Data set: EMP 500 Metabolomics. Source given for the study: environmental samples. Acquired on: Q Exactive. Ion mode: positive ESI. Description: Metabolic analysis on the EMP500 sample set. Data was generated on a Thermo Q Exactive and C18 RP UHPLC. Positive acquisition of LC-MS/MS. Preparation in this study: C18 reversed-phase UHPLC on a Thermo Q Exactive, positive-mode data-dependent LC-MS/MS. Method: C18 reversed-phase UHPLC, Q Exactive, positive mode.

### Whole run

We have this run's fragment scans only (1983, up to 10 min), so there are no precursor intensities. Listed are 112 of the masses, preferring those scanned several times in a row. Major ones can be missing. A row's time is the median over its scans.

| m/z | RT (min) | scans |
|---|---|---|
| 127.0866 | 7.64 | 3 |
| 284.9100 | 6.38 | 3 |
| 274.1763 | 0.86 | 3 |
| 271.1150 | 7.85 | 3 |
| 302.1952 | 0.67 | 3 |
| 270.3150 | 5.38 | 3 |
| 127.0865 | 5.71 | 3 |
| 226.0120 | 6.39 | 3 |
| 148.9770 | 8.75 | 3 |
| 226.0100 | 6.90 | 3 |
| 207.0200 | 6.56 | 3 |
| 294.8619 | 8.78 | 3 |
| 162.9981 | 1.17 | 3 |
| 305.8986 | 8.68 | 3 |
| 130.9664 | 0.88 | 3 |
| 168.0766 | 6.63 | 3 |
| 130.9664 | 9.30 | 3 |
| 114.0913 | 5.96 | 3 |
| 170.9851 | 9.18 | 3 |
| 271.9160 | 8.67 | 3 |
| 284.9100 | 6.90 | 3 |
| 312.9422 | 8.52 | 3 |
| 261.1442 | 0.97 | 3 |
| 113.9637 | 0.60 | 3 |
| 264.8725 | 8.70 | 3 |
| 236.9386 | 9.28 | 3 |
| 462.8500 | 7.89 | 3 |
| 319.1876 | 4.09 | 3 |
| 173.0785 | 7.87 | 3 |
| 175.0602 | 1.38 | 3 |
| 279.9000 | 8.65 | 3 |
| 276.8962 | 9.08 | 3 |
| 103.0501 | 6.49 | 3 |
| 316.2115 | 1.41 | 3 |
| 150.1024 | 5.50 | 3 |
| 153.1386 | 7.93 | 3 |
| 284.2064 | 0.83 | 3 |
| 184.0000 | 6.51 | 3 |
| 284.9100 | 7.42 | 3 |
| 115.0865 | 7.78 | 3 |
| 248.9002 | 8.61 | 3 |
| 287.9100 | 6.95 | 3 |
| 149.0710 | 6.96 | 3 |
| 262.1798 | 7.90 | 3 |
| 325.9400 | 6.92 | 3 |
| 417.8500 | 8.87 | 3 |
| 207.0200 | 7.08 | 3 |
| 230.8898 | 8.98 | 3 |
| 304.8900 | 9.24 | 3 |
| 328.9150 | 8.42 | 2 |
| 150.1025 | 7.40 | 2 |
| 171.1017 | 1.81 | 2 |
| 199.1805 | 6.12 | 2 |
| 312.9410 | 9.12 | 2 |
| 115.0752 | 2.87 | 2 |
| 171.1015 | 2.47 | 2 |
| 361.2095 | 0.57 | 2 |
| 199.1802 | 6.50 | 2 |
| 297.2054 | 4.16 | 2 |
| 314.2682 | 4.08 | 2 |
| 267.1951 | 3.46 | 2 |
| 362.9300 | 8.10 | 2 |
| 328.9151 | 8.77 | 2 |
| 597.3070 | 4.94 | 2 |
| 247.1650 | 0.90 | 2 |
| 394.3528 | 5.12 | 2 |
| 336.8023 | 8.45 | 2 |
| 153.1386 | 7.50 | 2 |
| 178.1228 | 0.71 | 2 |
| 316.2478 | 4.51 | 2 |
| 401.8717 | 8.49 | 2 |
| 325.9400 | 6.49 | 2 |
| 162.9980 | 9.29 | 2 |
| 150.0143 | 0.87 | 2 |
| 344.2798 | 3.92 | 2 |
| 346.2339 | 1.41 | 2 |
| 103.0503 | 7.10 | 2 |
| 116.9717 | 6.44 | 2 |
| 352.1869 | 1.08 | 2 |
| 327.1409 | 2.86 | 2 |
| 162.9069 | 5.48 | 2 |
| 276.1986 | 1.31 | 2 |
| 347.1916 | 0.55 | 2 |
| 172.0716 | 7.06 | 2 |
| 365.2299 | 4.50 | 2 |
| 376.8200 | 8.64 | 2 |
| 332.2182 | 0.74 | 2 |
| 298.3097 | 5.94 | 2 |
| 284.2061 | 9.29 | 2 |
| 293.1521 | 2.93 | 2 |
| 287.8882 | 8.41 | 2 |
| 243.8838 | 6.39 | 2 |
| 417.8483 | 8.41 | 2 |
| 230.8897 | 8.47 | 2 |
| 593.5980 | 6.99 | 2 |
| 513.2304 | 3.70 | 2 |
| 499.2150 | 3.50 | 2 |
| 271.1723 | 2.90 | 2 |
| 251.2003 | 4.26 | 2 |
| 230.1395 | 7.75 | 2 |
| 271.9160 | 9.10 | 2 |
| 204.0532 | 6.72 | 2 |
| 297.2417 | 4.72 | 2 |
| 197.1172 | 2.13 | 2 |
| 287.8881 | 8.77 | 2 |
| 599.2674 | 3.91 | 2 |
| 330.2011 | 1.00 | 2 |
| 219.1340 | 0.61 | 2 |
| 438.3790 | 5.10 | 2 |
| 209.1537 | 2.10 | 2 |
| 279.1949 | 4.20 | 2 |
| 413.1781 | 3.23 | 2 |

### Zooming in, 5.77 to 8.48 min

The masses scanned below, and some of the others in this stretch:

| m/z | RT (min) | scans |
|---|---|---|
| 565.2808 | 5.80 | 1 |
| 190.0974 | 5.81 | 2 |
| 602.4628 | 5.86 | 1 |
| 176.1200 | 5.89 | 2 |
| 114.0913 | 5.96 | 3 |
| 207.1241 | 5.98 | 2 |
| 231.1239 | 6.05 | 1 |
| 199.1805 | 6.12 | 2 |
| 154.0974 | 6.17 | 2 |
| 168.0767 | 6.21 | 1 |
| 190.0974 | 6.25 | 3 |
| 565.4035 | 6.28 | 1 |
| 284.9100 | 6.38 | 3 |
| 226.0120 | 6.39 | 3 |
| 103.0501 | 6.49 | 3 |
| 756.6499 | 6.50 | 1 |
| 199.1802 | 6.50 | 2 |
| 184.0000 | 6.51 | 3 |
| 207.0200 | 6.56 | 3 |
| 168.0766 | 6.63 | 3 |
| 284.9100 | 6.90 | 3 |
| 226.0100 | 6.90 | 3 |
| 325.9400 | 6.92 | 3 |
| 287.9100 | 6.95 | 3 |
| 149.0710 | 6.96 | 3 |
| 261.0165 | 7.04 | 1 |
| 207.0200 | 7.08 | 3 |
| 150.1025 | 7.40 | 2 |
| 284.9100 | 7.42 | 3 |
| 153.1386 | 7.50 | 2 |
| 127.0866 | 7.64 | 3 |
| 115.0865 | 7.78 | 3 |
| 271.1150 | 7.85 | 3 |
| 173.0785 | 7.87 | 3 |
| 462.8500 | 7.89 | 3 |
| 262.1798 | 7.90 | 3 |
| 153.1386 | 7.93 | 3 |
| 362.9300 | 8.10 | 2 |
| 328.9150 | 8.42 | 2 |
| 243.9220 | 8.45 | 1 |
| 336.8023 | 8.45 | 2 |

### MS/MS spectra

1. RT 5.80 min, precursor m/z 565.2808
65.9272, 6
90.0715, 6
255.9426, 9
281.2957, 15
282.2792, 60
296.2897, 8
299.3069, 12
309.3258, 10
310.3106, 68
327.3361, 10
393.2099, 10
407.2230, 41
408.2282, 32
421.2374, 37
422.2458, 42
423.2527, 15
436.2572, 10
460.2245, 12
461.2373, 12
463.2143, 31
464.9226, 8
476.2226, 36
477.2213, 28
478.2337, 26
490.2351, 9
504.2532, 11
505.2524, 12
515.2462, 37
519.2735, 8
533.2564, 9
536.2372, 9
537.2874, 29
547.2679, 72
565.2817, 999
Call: Best ion formula, uncertain: C34H37N4O4+.
Assigned peaks:
  565.2817 C34H37N4O4+ (precursor)
  547.2679 C34H35N4O3+
  537.2874 C33H37N4O3+
  533.2564 C33H33N4O3+
  519.2735 C33H35N4O2+
  515.2462 C33H31N4O2+
  490.2351 C31H30N4O2+•
  477.2213 C34H27N3+•
  476.2226 C32H30NO3+
  463.2143 C29H27N4O2+
  461.2373 C32H31NO2+•
  460.2245 C27H30N3O4+
  408.2282 C24H30N3O3+
  393.2099 C28H27NO+•

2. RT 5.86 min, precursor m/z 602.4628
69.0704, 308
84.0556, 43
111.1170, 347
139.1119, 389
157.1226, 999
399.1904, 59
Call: Formula candidates: C33H64NO8+, score 0.68. If C33H64NO8+: peaks explained: 157.1226 C9H17O2+, 139.1119 C9H15O+, 111.1170 C8H15+, 69.0704 C5H9+.

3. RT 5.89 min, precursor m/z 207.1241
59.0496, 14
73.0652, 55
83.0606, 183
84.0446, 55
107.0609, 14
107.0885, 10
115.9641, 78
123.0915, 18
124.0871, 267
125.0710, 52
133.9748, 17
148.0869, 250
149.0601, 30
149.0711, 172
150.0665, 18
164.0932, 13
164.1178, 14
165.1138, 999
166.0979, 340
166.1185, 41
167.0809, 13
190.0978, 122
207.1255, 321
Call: Composition C10H15N4O+; not identified further.
Assigned peaks:
  207.1255 C10H15N4O+ (precursor)
  190.0978 C10H12N3O+
  166.0979 C8H12N3O+
  165.1138 C8H13N4+
  149.0711 C8H9N2O+
  148.0869 C8H10N3+
  125.0710 C6H9N2O+
  124.0871 C6H10N3+
  84.0446 C4H6NO+
  83.0606 C4H7N2+
  73.0652 C4H9O+

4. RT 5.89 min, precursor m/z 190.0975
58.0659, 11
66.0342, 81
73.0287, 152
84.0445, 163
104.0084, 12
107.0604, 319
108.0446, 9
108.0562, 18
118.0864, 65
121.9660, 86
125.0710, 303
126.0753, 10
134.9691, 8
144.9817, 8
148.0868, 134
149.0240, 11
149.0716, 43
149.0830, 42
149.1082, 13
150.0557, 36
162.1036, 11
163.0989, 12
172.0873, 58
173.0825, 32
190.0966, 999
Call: Composition C10H12N3O+; not identified further.
Assigned peaks:
  190.0966 C10H12N3O+ (precursor)
  172.0873 C10H10N3+
  149.0830 C9H11NO+•
  149.0716 C8H9N2O+
  148.0868 C8H10N3+
  125.0710 C6H9N2O+
  108.0562 C5H6N3+
  107.0604 C6H7N2+
  84.0445 C4H6NO+
  66.0342 C4H4N+

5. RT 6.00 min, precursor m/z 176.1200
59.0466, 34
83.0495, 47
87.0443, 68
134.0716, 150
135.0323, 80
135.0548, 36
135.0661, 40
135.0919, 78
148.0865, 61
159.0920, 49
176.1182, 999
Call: Composition C10H14N3+; not identified further.
Assigned peaks:
  176.1182 C10H14N3+ (precursor)
  159.0920 C10H11N2+
  148.0865 C8H10N3+
  135.0919 C8H11N2+
  134.0716 C7H8N3+

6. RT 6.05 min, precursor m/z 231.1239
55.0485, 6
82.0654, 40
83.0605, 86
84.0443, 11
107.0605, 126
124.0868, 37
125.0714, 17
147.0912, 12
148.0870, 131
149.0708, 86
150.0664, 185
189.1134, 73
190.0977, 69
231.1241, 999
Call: Composition C12H15N4O+; not identified further.
Assigned peaks:
  231.1241 C12H15N4O+ (precursor)
  190.0977 C10H12N3O+
  189.1134 C10H13N4+
  150.0664 C7H8N3O+
  149.0708 C8H9N2O+
  148.0870 C8H10N3+
  147.0912 C9H11N2+
  125.0714 C6H9N2O+
  124.0868 C6H10N3+
  107.0605 C6H7N2+
  84.0443 C4H6NO+
  83.0605 C4H7N2+
  82.0654 C5H8N+

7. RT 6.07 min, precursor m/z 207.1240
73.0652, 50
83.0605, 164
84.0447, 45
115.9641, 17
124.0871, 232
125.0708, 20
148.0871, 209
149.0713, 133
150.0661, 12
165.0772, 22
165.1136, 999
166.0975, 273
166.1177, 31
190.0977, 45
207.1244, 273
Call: Ion C10H15N4O+, likely [M+H]+ of C10H14N4O; structure open.
Assigned peaks:
  207.1244 C10H15N4O+ (precursor)
  190.0977 C10H12N3O+
  166.0975 C8H12N3O+
  165.1136 C8H13N4+
  149.0713 C8H9N2O+
  148.0871 C8H10N3+
  124.0871 C6H10N3+
  84.0447 C4H6NO+
  83.0605 C4H7N2+
  73.0652 C4H9O+

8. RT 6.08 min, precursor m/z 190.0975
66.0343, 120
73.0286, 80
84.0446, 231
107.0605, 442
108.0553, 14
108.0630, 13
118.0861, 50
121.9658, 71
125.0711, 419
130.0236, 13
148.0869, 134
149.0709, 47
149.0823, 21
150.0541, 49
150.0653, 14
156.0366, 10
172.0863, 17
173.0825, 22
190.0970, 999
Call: Composition C10H12N3O+; not identified further.
Assigned peaks:
  190.0970 C10H12N3O+ (precursor)
  149.0709 C8H9N2O+
  148.0869 C8H10N3+
  125.0711 C6H9N2O+
  107.0605 C6H7N2+
  84.0446 C4H6NO+
  66.0343 C4H4N+

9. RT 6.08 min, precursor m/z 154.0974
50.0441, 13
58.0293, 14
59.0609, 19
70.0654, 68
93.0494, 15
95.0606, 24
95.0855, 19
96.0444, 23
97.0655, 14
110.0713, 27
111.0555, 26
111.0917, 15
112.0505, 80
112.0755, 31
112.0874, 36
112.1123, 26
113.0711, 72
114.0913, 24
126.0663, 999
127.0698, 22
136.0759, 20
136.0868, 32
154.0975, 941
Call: Ion C7H12N3O+, likely [M+H]+ of C7H11N3O; structure open.
Assigned peaks:
  154.0975 C7H12N3O+ (precursor)
  126.0663 C5H8N3O+
  113.0711 C5H9N2O+
  112.0505 C4H6N3O+
  70.0654 C4H8N+
Chance of each structure for C7H11N3O [M+H]+:
  0.22 N-Acetylhistamine, CC(=O)NCCc1c[nH]cn1
  0.78 not listed

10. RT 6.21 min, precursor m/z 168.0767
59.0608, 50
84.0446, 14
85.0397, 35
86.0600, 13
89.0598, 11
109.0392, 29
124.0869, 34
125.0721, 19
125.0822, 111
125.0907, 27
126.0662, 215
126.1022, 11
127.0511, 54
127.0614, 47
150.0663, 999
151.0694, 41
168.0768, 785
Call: Ion C7H10N3O2+, likely [M+H]+ of C7H9N3O2; structure open.
Assigned peaks:
  168.0768 C7H10N3O2+ (precursor)
  150.0663 C7H8N3O+
  127.0511 C5H7N2O2+
  126.0662 C5H8N3O+
  59.0608 C2H7N2+
Chance of each structure for C7H9N3O2 [M+H]+:
  0.06 N-(6-methoxypyrimidin-4-yl)acetamide, COc1cc(NC(C)=O)ncn1
  0.04 CC(=O)c1c(N)nc(C)[nH]c1=O (in silico)
  0.03 N-(2-methyl-6-oxo-1H-pyrimidin-4-yl)acetamide, CC(=O)Nc1cc(=O)[nH]c(C)n1 (in silico)
  0.87 not listed

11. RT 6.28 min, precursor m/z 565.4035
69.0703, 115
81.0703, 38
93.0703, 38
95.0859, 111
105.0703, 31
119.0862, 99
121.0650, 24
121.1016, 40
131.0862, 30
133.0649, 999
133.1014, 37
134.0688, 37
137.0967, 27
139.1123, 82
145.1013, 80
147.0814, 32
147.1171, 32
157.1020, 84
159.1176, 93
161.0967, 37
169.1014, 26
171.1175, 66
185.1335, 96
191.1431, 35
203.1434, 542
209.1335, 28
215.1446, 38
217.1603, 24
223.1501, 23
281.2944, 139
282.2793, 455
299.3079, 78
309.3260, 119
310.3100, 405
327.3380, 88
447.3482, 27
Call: [M+H]+ of C40H52O2; best candidate, uncertain: Canthaxanthin (Euglenanone), CC(C=CC=C(C)C=CC1=C(C)C(=O)CCC1(C)C)=CC=CC=C(C)C=CC=C(C)C=CC1=C(C)C(=O)CCC1(C)C.
Assigned peaks:
  203.1434 C14H19O+
  185.1335 C14H17+
  171.1175 C13H15+
  159.1176 C12H15+
  157.1020 C12H13+
  145.1013 C11H13+
  139.1123 C9H15O+
  133.0649 C9H9O+
  119.0862 C9H11+
  95.0859 C7H11+
  69.0703 C5H9+
Chance of each structure for C40H52O2 [M+H]+:
  0.55 Canthaxanthin (Euglenanone), CC(C=CC=C(C)C=CC1=C(C)C(=O)CCC1(C)C)=CC=CC=C(C)C=CC=C(C)C=CC1=C(C)C(=O)CCC1(C)C
  0.11 CC(C=CC=C(C)C=CC1=CC(=O)C(C)CC1(C)C)=CC=CC=C(C)C=CC=C(C)C=CC1=C(C)C(=O)CCC1(C)C
  0.34 not listed

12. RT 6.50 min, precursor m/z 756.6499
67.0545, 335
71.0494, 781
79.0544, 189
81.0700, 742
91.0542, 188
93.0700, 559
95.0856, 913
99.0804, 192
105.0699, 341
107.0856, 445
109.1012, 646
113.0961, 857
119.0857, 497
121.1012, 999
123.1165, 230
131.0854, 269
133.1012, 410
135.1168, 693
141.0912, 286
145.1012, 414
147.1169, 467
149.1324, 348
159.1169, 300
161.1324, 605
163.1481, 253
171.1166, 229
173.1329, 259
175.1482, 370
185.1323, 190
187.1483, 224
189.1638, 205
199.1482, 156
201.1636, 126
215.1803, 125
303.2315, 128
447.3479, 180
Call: Best ion formula, uncertain: C48H86NO5+.
Assigned peaks:
  447.3479 C28H47O4+
  303.2315 C20H31O2+
  215.1803 C16H23+
  201.1636 C15H21+
  199.1482 C15H19+
  189.1638 C14H21+
  187.1483 C14H19+
  185.1323 C14H17+
  175.1482 C13H19+
  173.1329 C13H17+
  171.1166 C13H15+
  163.1481 C12H19+
  161.1324 C12H17+
  159.1169 C12H15+
  149.1324 C11H17+
  147.1169 C11H15+
  145.1012 C11H13+
  141.0912 C8H13O2+
  135.1168 C10H15+
  133.1012 C10H13+
  131.0854 C10H11+
  123.1165 C9H15+
  121.1012 C9H13+
  119.0857 C9H11+
  113.0961 C7H13O+
  109.1012 C8H13+
  107.0856 C8H11+
  105.0699 C8H9+
  99.0804 C6H11O+
  95.0856 C7H11+
  93.0700 C7H9+
  91.0542 C7H7+
  81.0700 C6H9+
  79.0544 C6H7+
  71.0494 C4H7O+
  67.0545 C5H7+

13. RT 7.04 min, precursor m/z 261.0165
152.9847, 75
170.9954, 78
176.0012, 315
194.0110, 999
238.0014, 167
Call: Formula candidates: C8H9N2O6S+, score 0.20.

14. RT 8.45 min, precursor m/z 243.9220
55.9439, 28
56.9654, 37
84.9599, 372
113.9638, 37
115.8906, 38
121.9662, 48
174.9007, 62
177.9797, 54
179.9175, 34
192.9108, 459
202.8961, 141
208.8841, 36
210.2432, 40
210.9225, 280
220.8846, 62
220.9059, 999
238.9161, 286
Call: Reads as inorganic or metal-containing ion.

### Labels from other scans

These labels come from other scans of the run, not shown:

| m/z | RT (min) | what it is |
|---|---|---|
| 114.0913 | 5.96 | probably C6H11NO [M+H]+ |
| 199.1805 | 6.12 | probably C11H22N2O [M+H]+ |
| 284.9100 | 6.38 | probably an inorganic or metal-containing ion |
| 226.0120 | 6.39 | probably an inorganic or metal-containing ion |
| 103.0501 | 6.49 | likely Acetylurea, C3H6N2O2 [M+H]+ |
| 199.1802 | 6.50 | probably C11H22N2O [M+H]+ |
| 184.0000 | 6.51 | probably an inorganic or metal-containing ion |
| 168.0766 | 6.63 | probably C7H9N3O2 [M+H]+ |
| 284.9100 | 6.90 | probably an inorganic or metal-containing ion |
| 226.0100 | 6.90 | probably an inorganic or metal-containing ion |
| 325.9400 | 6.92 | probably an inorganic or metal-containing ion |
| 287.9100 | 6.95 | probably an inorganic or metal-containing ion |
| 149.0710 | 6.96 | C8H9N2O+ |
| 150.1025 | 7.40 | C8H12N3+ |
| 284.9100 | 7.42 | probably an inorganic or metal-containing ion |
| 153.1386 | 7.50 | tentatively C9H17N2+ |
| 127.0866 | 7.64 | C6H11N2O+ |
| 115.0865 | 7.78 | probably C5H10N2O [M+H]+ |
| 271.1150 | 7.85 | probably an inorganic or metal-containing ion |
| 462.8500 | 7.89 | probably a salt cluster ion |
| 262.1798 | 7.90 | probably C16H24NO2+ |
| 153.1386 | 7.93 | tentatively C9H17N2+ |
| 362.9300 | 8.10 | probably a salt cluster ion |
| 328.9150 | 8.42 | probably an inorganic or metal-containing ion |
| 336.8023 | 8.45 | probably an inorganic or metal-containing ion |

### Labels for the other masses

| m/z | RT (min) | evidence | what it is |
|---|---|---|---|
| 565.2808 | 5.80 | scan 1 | tentatively C34H37N4O4+ |
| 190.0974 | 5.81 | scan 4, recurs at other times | C10H12N3O+ (perhaps background, or a peak's tail) |
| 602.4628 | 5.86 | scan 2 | not assigned |
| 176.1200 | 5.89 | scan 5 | C10H14N3+ |
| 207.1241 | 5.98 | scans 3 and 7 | probably C10H14N4O [M+H]+ |
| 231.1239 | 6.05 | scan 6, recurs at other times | C12H15N4O+ (perhaps background, or a peak's tail) |
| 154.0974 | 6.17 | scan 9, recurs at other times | probably C7H11N3O [M+H]+ (perhaps background, or a peak's tail) |
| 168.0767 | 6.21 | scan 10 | probably C7H9N3O2 [M+H]+ |
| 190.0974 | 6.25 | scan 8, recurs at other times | C10H12N3O+ (perhaps background, or a peak's tail) |
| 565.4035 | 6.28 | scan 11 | tentatively Canthaxanthin (Euglenanone), C40H52O2 [M+H]+ |
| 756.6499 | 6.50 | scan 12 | tentatively C48H86NO5+ |
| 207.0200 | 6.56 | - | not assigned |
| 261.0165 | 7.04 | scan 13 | not assigned |
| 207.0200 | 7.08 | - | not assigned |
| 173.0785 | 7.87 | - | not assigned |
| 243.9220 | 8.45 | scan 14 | probably an inorganic or metal-containing ion |